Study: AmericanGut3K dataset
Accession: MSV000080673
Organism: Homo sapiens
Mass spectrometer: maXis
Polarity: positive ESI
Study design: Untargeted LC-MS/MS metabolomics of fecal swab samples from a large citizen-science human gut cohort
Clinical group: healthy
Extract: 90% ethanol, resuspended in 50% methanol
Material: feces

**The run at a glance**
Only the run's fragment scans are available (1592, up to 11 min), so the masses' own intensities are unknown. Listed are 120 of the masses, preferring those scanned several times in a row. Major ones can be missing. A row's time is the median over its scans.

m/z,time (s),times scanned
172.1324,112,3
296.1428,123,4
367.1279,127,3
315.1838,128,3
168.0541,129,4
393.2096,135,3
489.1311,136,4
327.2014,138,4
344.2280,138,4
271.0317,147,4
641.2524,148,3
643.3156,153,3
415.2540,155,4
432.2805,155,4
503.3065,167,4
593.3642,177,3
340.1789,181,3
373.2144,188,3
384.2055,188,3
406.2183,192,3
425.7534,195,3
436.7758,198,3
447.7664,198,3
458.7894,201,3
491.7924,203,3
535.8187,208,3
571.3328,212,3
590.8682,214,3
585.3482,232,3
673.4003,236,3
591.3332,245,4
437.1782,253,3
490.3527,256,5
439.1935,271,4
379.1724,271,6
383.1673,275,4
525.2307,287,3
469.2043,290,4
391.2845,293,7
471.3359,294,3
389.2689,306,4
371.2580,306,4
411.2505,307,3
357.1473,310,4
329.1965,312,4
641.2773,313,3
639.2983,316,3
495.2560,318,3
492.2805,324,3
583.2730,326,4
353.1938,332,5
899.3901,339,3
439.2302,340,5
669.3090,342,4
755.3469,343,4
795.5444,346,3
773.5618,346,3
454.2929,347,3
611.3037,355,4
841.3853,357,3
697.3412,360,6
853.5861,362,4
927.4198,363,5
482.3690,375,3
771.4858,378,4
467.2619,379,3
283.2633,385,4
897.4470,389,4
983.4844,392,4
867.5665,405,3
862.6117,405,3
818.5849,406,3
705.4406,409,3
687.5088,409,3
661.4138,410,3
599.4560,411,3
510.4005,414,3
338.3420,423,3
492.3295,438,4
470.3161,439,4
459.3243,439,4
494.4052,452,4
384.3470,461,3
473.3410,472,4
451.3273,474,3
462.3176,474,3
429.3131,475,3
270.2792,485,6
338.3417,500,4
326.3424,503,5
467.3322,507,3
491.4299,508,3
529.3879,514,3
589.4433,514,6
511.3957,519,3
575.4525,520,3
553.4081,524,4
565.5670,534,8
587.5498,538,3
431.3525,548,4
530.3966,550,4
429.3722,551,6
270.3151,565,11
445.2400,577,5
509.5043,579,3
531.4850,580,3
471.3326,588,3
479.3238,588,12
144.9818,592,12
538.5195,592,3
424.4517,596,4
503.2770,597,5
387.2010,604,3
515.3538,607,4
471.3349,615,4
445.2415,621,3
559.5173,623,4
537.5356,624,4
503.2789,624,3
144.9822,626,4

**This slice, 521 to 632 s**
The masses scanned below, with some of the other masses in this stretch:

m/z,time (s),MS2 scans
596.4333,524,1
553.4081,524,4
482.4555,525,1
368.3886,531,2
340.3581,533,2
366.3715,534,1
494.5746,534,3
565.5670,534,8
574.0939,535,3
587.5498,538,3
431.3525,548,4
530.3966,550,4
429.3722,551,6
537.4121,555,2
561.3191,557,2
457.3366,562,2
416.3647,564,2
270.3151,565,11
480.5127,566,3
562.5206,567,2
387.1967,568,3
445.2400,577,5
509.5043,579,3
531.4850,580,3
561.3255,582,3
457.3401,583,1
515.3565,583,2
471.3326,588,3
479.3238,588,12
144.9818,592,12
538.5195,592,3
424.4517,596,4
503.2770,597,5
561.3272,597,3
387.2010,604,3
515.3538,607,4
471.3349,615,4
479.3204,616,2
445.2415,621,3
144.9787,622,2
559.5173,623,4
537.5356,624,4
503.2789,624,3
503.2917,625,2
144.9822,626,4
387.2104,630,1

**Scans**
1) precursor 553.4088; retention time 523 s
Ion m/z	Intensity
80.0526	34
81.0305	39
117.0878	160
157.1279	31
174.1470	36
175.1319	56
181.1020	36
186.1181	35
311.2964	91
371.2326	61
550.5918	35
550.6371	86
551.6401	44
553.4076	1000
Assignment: Tentative composition C30H58NaO7+. Another ion of the same compound would help confirm this.

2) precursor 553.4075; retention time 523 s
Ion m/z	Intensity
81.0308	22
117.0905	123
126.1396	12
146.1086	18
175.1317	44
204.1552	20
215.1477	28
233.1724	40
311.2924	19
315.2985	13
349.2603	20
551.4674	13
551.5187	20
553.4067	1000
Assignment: Tentative composition C30H58NaO7+. Another ion of the same compound would help confirm this.

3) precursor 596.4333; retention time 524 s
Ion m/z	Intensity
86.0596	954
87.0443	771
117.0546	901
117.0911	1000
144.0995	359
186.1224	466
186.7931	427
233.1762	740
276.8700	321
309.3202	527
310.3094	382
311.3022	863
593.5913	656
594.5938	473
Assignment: Low-mass fragments fit 117.0911 C6H13O2+, 117.0546 C5H9O3+, 87.0443 C4H7O2+, 86.0596 C4H8NO+.

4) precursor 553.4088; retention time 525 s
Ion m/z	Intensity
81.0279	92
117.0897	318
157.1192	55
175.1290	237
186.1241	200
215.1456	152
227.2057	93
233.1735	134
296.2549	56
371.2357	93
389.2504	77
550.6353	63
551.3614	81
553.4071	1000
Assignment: Tentative composition C30H58NaO7+. Another ion of the same compound would help confirm this.

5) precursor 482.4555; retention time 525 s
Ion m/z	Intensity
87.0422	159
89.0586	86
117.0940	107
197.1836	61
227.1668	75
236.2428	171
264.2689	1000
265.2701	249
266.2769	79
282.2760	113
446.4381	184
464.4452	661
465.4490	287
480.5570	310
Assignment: Assigned product ions: 464.4452 C30H58NO2+, 264.2689 C18H34N+. Cer 18:1;O2/12:0, C30H59NO3, [M+H]+; ceramide by its class-specific fragments.

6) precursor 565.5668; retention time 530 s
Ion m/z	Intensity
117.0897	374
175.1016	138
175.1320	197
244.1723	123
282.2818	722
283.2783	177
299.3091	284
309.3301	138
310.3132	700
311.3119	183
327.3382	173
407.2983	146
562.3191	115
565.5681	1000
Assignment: Assigned product ions: 327.3382 C20H43N2O+, 117.0897 C6H13O2+. Tentative composition C36H73N2O2+.

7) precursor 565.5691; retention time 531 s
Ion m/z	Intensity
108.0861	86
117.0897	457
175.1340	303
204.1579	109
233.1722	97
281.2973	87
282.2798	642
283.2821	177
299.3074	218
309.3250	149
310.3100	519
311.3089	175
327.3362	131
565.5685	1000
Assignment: Assigned ions: 327.3362 C20H43N2O+, 310.3100 C20H40NO+, 309.3250 C20H41N2+, 282.2798 C18H36NO+, 117.0897 C6H13O2+. Likely N-[2-(hexadecanoylamino)ethyl]octadecanamide, CCCCCCCCCCCCCCCCCC(=O)NCCNC(=O)CCCCCCCCCCCCCCC or a close isomer (C36H72N2O2, [M+H]+). Likely class: Fatty Acyls.

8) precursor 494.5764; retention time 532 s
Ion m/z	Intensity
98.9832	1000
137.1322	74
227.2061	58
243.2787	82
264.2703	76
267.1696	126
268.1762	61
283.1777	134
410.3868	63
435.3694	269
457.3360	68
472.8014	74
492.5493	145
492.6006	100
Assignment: Low-mass fragments fit 137.1322 C10H17+.

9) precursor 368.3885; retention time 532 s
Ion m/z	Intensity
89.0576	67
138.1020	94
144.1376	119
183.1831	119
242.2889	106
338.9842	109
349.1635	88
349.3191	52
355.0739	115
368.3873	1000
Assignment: Composition C24H50NO+; not identified further.

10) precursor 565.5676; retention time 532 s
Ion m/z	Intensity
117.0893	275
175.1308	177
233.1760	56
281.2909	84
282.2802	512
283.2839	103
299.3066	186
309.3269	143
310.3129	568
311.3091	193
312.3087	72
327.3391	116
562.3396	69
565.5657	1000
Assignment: Composition C36H73N2O2+; not identified further. A better scan would help confirm this.

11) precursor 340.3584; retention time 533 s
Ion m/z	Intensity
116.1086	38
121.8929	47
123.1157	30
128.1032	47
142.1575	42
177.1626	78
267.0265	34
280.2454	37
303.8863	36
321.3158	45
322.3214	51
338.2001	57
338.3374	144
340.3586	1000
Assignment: Tentative composition C22H46NO+. A better scan would help confirm this.

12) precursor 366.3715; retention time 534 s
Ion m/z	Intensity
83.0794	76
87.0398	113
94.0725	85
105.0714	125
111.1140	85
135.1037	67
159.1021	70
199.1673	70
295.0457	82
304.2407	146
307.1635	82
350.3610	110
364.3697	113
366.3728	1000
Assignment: Tentative composition C24H48NO+. A better scan would help confirm this.

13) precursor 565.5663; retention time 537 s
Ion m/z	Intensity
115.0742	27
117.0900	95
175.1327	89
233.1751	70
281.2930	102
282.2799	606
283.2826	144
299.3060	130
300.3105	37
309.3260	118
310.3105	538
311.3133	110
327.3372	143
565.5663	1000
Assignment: Fragment formulas: 327.3372 C20H43N2O+, 310.3105 C20H40NO+, 282.2799 C18H36NO+. Likely N-[2-(hexadecanoylamino)ethyl]octadecanamide, CCCCCCCCCCCCCCCCCC(=O)NCCNC(=O)CCCCCCCCCCCCCCC or a close isomer (C36H72N2O2, [M+H]+).

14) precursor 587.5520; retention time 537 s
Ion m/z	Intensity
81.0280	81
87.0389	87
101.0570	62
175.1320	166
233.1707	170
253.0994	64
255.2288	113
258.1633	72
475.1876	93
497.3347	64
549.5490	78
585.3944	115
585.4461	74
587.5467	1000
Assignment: Appears at about the same time as scan 7, and together they fit one molecule, C36H72N2O2, as [M+H]+ there and [M+Na]+ here. The ion is then C36H72N2NaO2+.

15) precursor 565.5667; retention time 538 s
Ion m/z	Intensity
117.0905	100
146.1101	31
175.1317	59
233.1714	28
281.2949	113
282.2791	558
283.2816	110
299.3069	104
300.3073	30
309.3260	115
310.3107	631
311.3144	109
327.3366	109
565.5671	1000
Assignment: Peaks explained: 310.3107 C20H40NO+, 282.2791 C18H36NO+. Likely N-[2-(hexadecanoylamino)ethyl]octadecanamide, CCCCCCCCCCCCCCCCCC(=O)NCCNC(=O)CCCCCCCCCCCCCCC or a close isomer (C36H72N2O2, [M+H]+).

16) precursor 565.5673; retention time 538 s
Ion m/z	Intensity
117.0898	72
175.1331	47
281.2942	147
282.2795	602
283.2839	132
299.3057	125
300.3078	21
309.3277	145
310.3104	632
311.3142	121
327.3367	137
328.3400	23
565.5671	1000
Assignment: Fragment formulas: 310.3104 C20H40NO+, 282.2795 C18H36NO+. Likely N-[2-(hexadecanoylamino)ethyl]octadecanamide, CCCCCCCCCCCCCCCCCC(=O)NCCNC(=O)CCCCCCCCCCCCCCC or a close isomer (C36H72N2O2, [M+H]+). Likely class: Fatty Acyls.

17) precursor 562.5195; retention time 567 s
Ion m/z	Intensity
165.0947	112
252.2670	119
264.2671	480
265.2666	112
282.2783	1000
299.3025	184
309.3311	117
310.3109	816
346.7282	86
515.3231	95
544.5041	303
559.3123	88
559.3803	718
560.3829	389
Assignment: Fragment formulas: 544.5041 C36H66NO2+, 310.3109 C20H40NO+, 282.2783 C18H36NO+, 264.2671 C18H34N+, 252.2670 C17H34N+. Cer 18:1;O2/18:2, C36H67NO3, [M+H]+; ceramide by its class-specific fragments.

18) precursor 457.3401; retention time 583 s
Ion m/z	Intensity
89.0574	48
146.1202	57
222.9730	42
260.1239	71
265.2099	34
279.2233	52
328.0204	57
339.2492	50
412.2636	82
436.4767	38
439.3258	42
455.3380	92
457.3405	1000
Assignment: Tentative composition C28H45N2O3+. A better scan would help confirm this.

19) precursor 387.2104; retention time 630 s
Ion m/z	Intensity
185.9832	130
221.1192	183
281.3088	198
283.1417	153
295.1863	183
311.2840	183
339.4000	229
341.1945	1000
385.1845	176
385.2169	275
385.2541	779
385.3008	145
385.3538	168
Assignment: Tentative composition C22H31N2O2S+. A better scan would help confirm this.

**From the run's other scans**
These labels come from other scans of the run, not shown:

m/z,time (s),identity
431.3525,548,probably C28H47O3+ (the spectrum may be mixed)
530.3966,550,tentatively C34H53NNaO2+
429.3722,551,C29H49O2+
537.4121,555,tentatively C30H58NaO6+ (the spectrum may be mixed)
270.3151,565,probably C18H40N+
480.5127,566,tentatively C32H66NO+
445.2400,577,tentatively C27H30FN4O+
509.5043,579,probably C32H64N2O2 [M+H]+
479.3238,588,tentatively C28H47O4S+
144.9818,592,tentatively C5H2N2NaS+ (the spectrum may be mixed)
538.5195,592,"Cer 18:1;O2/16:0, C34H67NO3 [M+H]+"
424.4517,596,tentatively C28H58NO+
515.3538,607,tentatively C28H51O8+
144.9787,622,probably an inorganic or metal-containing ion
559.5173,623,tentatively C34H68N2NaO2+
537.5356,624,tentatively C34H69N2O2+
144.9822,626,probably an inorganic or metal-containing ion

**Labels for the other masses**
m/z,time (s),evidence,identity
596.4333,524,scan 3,unassigned
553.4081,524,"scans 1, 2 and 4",tentatively C30H58NaO7+
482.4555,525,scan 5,"Cer 18:1;O2/12:0, C30H59NO3 [M+H]+"
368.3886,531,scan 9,probably C24H50NO+
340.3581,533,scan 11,tentatively C22H46NO+
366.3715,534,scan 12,tentatively C24H48NO+
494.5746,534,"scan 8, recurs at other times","unassigned (perhaps background, or a peak's tail)"
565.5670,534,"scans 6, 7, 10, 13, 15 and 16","likely N-[2-(hexadecanoylamino)ethyl]octadecanamide or an isomer, C36H72N2O2 [M+H]+, usually a lab contaminant"
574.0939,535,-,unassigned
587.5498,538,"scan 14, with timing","probably [M+Na]+ of the molecule that gives 565.5670 (likely N-[2-(hexadecanoylamino)ethyl]octadecanamide or an isomer), usually a lab contaminant"
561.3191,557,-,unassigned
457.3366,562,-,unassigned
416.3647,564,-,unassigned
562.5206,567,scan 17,"Cer 18:1;O2/18:2, C36H67NO3 [M+H]+"
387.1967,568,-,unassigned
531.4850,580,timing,probably [M+Na]+ of the molecule that gives 509.5043 (C32H64N2O2)
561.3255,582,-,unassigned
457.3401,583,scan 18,tentatively C28H45N2O3+
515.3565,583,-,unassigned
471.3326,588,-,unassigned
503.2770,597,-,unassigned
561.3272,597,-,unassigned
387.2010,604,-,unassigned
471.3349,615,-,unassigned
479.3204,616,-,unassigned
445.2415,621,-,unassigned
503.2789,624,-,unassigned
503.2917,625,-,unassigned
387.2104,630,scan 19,tentatively C22H31N2O2S+

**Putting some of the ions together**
- At 534 s, 2 masses probably come from one molecule, likely N-[2-(hexadecanoylamino)ethyl]octadecanamide or an isomer (C36H72N2O2), usually a lab contaminant: 565.5670 [M+H]+ and 587.5498 [M+Na]+.
- At 579 s, 2 masses probably come from one molecule, C32H64N2O2: 509.5043 [M+H]+ and 531.4850 [M+Na]+.